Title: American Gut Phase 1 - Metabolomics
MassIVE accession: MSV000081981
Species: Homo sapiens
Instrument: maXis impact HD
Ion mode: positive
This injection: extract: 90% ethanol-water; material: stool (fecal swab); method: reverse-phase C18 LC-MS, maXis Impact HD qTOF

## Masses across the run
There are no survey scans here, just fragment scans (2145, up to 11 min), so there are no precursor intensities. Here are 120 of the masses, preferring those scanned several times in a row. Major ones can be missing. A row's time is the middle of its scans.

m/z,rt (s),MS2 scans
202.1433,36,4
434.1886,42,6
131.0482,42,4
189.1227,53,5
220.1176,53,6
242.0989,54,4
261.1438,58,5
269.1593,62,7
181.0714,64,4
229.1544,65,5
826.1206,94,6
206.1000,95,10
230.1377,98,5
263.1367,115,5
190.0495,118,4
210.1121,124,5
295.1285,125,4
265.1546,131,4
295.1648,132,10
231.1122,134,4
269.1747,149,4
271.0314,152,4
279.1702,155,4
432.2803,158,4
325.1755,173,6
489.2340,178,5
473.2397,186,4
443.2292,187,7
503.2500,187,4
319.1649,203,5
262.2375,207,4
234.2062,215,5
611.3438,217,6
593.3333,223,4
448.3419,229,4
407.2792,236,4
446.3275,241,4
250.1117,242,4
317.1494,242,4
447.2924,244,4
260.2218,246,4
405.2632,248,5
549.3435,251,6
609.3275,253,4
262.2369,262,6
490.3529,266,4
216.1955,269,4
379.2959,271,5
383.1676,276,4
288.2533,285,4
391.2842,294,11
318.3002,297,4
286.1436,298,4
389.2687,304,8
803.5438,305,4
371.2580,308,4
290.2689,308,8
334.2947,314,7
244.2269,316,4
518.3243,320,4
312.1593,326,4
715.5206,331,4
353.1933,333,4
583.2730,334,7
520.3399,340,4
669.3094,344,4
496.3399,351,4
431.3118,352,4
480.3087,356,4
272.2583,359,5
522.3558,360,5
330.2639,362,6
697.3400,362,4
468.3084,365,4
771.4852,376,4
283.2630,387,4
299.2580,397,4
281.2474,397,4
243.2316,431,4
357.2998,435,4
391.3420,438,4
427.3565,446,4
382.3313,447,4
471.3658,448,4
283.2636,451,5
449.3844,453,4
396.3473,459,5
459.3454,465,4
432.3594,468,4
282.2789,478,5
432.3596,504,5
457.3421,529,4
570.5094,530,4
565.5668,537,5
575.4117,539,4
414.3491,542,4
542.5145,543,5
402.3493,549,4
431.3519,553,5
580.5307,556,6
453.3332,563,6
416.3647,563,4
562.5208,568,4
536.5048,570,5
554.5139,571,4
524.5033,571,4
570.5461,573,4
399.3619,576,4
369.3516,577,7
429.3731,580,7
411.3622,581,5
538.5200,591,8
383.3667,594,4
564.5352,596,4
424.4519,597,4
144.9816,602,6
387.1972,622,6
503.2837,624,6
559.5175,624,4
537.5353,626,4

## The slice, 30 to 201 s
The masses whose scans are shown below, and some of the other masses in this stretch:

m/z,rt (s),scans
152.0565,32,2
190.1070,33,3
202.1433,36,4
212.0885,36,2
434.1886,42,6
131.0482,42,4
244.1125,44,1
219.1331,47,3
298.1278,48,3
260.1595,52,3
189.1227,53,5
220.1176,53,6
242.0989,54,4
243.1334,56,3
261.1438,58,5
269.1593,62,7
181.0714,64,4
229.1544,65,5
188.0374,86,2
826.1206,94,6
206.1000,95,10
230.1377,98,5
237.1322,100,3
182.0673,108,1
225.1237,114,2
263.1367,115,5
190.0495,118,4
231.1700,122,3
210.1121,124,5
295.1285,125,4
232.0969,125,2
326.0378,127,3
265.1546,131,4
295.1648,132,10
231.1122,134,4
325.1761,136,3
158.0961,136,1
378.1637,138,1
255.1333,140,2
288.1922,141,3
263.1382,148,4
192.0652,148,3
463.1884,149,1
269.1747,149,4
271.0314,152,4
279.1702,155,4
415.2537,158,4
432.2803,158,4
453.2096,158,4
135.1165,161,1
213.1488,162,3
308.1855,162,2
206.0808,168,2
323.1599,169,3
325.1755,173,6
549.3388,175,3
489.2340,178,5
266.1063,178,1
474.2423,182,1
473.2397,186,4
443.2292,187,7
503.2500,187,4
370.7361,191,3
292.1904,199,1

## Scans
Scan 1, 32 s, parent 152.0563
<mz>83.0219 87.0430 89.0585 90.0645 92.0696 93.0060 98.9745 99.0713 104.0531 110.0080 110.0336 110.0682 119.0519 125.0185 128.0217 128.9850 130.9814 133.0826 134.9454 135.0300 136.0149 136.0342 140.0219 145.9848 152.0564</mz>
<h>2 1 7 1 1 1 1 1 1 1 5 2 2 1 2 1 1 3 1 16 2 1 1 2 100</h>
Ion formula C5H6N5O+; adduct and structure open. Confidence 0.95.
Fragment ions: 110.0336 = C4H4N3O+ (CH2N2 lost); 135.0300 = C5H3N4O+ (NH3 lost); 152.0564 = C5H6N5O+ (precursor)

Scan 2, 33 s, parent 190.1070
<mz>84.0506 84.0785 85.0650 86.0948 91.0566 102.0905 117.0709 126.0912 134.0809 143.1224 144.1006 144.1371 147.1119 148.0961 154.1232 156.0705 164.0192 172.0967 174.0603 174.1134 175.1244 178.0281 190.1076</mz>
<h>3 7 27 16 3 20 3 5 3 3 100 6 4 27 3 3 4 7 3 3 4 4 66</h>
Ion formula C8H16NO4+; adduct and structure open. Confidence 1.00.
Fragment ions: 85.0650 = C5H9O+ (C3H7NO3 lost); 102.0905 = C5H12NO+ (C3H4O3 lost); 126.0912 = C7H12NO+ (CH2O2 + H2O lost); 144.1006 = C7H14NO2+ (CH2O2 lost); 148.0961 = C6H14NO3+ (C2H2O lost); 172.0967 = C8H14NO3+ (H2O lost); 190.1076 = C8H16NO4+ (precursor)

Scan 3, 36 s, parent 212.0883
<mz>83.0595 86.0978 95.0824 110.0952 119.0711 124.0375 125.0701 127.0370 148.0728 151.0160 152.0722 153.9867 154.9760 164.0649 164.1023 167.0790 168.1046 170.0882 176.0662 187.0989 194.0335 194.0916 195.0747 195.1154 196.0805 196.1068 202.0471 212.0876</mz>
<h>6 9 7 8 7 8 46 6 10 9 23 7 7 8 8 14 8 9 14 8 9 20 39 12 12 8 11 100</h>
Precursor loses 2 H2O to 176.0662, CH2O2 + H2O to 148.0728. Small ions: 83.0595 C4H7N2+.

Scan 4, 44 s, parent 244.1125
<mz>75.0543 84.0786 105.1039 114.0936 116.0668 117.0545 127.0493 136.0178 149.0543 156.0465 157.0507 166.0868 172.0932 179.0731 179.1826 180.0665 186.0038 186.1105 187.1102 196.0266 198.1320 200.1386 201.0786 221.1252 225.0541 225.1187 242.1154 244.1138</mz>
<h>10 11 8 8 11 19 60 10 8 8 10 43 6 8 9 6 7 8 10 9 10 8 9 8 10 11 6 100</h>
Small ions: 127.0493 C5H7N2O2+, 75.0543 C2H7N2O+.

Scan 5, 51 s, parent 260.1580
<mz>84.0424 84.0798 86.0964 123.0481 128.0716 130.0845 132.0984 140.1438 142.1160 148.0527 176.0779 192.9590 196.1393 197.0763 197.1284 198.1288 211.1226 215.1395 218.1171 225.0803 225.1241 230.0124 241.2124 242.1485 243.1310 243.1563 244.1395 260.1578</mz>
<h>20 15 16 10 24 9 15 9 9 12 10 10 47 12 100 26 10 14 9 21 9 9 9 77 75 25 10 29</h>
Precursor loses NH3 to 243.1310. Small ions: 86.0964 C5H12N+, 84.0798 C5H10N+. Possible markers: 86.0964 (leucine or isoleucine immonium), 84.0798 (lysine or pipecolate immonium).

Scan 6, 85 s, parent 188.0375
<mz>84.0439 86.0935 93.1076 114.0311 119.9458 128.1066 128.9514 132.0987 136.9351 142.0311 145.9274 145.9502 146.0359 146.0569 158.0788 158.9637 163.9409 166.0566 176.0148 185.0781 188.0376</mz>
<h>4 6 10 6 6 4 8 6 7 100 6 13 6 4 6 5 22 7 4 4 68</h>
Ion C7H10NO3S+, likely [M+H]+ of C7H9NO3S; structure open. Confidence 0.70.
Fragment ions: 84.0439 = C4H6NO+ (C3H4O2S lost); 142.0311 = C6H8NOS+ (CH2O2 lost); 188.0376 = C7H10NO3S+ (precursor)

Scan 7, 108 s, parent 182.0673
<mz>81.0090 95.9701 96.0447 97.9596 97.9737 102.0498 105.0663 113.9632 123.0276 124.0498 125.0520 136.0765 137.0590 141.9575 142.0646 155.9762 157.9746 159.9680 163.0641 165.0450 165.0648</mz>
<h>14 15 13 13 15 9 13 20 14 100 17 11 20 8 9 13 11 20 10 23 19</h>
Small ions: 124.0498 C5H6N3O+.

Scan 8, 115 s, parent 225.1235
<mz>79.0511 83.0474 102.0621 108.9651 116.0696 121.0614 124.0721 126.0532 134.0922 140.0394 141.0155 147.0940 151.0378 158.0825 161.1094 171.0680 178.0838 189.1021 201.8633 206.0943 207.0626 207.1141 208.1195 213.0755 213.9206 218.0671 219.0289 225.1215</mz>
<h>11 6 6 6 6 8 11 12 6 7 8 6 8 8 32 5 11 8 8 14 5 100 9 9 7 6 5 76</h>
Ion formula probably C11H17N2O3+.

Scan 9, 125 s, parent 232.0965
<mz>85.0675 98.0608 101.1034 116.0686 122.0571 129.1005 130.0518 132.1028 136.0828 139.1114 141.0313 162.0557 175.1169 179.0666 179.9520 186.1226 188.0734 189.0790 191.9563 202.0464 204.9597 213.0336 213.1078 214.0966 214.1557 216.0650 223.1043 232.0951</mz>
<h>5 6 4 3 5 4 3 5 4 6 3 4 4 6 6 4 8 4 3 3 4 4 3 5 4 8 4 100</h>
Ion formula probably C13H14NO3+. This scan alone may not settle the call.

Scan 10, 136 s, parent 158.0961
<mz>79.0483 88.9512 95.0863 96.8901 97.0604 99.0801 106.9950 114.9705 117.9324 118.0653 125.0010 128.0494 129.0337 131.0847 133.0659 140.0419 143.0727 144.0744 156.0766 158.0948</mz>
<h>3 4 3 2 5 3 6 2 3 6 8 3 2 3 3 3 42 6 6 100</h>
Ion formula C11H12N+; adduct and structure open. May be an in-source fragment. Confidence 0.91.
Fragment ions: 118.0653 = C8H8N+ (C3H4 lost); 128.0494 = C9H6N+ (C2H6 lost); 131.0847 = C10H11+ (HCN lost); 143.0727 = C10H9N+•; 158.0948 = C11H12N+ (precursor)

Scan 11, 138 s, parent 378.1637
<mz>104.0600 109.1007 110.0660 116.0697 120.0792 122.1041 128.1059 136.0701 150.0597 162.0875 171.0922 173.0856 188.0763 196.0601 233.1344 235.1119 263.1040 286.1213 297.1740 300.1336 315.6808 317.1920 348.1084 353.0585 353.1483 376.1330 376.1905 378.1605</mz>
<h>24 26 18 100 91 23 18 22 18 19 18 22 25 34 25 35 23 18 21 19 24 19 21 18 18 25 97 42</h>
Small ions: 116.0697 C5H10NO2+, 109.1007 C8H13+.

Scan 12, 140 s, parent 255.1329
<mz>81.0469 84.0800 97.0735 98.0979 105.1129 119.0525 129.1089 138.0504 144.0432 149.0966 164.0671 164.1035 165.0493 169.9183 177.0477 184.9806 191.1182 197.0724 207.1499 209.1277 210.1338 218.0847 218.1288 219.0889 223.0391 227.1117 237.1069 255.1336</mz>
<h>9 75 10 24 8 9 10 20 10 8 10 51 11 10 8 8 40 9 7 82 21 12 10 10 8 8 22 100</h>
[M+H]+ of C12H18N2O4; best candidate, uncertain: pyrraline, NC(CCCCn1c(C=O)ccc1CO)C(=O)O. This scan alone may not settle the call. Confidence 0.56.
Candidates for C12H18N2O4 [M+H]+, with the chance of each: pyrraline, NC(CCCCn1c(C=O)ccc1CO)C(=O)O, p=56%; something else, p=44%
Fragment ions: 84.0800 = C5H10N+ (C7H9NO4 lost); 144.0432 = C9H6NO+; 191.1182 = C11H15N2O+ (CH2O2 + H2O lost); 209.1277 = C11H17N2O2+ (CH2O2 lost); 219.0889 = C12H13NO3+•; 255.1336 = C12H19N2O4+ (precursor)

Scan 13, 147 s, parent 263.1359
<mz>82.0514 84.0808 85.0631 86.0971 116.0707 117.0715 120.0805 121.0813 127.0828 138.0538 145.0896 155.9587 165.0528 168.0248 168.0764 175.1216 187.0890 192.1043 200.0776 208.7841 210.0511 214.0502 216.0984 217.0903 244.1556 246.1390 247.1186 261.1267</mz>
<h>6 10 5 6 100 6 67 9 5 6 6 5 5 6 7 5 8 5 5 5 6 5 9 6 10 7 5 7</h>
Small ions: 120.0805 C8H10N+, 116.0707 C5H10NO2+, 84.0808 C5H10N+. Possible markers: 120.0805 (phenylalanine immonium).

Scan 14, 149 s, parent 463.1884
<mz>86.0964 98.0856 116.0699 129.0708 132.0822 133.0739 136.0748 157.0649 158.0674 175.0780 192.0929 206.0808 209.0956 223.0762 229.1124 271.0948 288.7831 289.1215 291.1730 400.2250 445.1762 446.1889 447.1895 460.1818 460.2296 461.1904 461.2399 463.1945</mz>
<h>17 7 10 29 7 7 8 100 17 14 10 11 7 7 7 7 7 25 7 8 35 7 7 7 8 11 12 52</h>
Precursor loses H2O to 445.1762. Small ions: 116.0699 C5H10NO2+, 86.0964 C5H12N+. Possible markers: 86.0964 (leucine or isoleucine immonium).

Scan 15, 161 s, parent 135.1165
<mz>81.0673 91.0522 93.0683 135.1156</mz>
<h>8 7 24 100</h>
Ion formula C10H15+; adduct and structure open.

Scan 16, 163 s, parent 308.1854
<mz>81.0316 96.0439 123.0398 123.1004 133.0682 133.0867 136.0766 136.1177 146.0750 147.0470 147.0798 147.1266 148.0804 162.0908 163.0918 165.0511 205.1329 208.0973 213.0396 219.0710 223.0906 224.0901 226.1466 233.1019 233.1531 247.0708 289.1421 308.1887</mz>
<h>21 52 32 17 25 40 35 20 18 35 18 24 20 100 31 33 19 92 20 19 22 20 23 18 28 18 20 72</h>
Precursor loses C2H5NO2 to 233.1531. Small ions: 96.0439 C5H6NO+.

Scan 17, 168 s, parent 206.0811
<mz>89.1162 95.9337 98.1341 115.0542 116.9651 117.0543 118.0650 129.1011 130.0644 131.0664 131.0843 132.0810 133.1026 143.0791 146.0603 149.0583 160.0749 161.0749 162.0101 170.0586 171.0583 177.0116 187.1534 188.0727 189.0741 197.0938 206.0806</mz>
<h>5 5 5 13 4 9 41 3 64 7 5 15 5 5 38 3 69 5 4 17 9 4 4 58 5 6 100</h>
Indolelactic acid, C11H11NO3, [M+H]+, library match (level 2). SMILES O=C(O)C(O)Cc1c[nH]c2ccccc12 No standard was run, so an isomer is possible. (Organoheterocyclic compounds > Indoles and derivatives).
Fragment ions: 115.0542 = C9H7+ (C2H5NO3 lost); 118.0650 = C8H8N+ from *c1c[nH]c2ccccc12; 130.0644 = C9H8N+ indolylmethyl (quinolinium); 132.0810 = C9H10N+ from *Cc1c[nH]c2ccccc12; 146.0603 = C9H8NO+ (C2H4O2 lost); 160.0749 = C10H10NO+ (CH2O2 lost); 170.0586 = C11H8NO+ (2 H2O lost); 206.0806 = C11H12NO3+ (precursor)

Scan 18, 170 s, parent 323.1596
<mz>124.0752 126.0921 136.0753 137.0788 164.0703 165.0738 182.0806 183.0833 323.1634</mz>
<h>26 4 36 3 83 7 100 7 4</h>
Ion formula probably C16H23N2O5+. Confidence 0.51.
Fragment ions: 124.0752 = C7H10NO+ (C9H13NO4 lost); 136.0753 = C8H10NO+ (C8H13NO4 lost); 164.0703 = C9H10NO2+ (C7H13NO3 lost); 182.0806 = C9H12NO3+ (C7H11NO2 lost)

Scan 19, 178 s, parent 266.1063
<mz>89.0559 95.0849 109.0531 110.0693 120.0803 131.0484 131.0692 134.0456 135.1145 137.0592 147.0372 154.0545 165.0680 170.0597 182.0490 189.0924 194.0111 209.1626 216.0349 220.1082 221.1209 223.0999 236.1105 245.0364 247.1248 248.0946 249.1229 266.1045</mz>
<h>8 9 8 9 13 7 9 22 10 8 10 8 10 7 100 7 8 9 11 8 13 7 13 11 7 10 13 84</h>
Ion formula probably C11H16N5OS+. Confidence 0.58.
Candidates for C11H15N5OS [M+H]+, with the chance of each: CSc1nc(NCC=C(C)CO)c2[nH]cnc2n1, p=43%; something else, p=57%
Fragment ions: 95.0849 = C7H11+ (C4H5N5OS lost); 120.0803 = C8H10N+ (C3H6N4OS lost); 134.0456 = C5H4N5+ (C6H12OS lost); 182.0490 = C6H8N5S+ (C5H8O lost); 223.0999 = C10H15N4S+ (HNCO lost); 248.0946 = C11H14N5S+ (H2O lost); 266.1045 = C11H16N5OS+ (precursor)

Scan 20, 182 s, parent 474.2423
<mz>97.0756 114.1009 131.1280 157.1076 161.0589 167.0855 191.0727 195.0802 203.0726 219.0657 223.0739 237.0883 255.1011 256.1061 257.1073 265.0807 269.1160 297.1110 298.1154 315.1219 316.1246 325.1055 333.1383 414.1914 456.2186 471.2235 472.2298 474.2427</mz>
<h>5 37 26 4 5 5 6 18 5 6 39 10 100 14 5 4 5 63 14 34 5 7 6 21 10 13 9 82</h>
Small ions: 167.0855 C13H11+, 131.1280 C5H15N4+, 97.0756 C5H9N2+.

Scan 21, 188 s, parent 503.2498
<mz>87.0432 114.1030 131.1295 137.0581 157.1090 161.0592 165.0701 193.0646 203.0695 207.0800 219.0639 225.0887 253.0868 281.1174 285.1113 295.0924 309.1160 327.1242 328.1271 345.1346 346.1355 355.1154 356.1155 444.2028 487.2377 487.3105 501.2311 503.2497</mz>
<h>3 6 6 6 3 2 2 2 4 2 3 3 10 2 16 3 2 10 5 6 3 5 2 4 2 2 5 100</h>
Ion C25H35N4O7+, likely [M+H]+ of C25H34N4O7; structure open. Confidence 0.71.
Fragment ions: 87.0432 = C4H7O2+; 114.1030 = C5H12N3+; 131.1295 = C5H15N4+; 137.0581 = C6H7N3O+•; 161.0592 = C10H9O2+; 165.0701 = C13H9+; 193.0646 = C14H9O+; 203.0695 = C12H11O3+; 207.0800 = C15H11O+; 219.0639 = C12H11O4+; 225.0887 = C13H11N3O+•; 253.0868 = C19H11N+•; 281.1174 = C18H17O3+; 285.1113 = C17H17O4+; 295.0924 = C13H15N2O6+; 327.1242 = C22H17NO2+•; 345.1346 = C22H19NO3+•; 355.1154 = C20H19O6+ (C5H16N4O lost); 356.1155 = C22H16N2O3+•; 503.2497 = C25H35N4O7+ (precursor)

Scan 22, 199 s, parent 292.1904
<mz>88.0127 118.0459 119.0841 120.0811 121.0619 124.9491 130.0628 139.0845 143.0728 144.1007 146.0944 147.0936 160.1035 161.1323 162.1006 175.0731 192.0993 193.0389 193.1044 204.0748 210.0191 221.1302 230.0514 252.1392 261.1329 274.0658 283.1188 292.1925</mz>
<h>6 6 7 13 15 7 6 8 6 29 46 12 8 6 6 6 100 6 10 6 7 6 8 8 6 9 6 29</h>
Ion formula probably C17H26NO3+. Some main peaks are unassigned, so the spectrum may be mixed.

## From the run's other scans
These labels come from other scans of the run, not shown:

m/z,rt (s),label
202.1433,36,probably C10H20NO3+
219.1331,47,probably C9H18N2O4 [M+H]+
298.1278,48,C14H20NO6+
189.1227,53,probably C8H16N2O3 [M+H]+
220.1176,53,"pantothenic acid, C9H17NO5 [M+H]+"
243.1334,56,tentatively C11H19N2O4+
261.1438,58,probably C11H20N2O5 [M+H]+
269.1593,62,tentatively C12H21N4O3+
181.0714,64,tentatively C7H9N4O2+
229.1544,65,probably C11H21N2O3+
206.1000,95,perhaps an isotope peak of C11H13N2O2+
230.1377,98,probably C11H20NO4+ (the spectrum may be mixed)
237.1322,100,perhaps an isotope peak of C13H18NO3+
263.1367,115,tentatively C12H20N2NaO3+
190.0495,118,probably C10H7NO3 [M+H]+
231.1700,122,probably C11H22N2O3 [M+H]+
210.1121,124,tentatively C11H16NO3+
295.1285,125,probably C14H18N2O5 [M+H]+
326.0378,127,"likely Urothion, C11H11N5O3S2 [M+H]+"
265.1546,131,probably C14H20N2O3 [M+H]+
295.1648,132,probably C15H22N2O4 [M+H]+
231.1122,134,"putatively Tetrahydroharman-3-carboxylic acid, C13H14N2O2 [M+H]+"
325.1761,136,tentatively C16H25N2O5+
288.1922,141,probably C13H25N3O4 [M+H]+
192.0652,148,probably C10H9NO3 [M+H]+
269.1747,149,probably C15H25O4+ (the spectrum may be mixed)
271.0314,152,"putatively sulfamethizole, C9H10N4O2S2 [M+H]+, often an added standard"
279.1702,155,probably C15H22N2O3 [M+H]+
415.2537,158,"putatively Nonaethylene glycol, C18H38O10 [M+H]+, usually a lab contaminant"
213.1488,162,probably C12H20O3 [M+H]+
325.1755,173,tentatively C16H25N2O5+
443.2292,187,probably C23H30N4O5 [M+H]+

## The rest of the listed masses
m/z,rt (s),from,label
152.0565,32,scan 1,C5H6N5O+
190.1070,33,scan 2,C8H16NO4+
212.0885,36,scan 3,not assigned
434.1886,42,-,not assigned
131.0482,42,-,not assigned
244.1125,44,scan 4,not assigned
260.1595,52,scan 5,not assigned
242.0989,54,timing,probably [M+Na]+ of the molecule that gives 220.1176 (pantothenic acid)
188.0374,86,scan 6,probably C7H9NO3S [M+H]+
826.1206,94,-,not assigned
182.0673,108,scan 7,not assigned
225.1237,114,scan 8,tentatively C11H17N2O3+
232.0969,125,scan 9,tentatively C13H14NO3+
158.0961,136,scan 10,C11H12N+
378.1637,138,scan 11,not assigned
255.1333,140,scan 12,"tentatively pyrraline, C12H18N2O4 [M+H]+"
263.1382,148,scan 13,not assigned
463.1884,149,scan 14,not assigned
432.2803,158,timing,"probably [M+NH4]+ of the molecule that gives 415.2537 (putatively Nonaethylene glycol), usually a lab contaminant"
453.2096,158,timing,"probably [M+K]+ of the molecule that gives 415.2537 (putatively Nonaethylene glycol), usually a lab contaminant"
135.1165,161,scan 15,probably C10H15+
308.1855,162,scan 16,not assigned
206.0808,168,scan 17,"putatively Indolelactic acid, C11H11NO3 [M+H]+"
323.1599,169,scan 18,tentatively C16H23N2O5+
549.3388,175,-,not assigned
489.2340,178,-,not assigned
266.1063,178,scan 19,tentatively C11H16N5OS+
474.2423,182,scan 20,not assigned
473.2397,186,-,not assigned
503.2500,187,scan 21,probably C25H34N4O7 [M+H]+
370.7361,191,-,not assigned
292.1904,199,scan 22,tentatively C17H26NO3+ (the spectrum may be mixed)

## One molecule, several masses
- At 53 s, 2 masses probably come from one molecule, pantothenic acid (C9H17NO5): 220.1176 [M+H]+ and 242.0989 [M+Na]+.
- At 158 s, 3 masses probably come from one molecule, putatively Nonaethylene glycol (C18H38O10), usually a lab contaminant: 415.2537 [M+H]+, 432.2803 [M+NH4]+ and 453.2096 [M+K]+.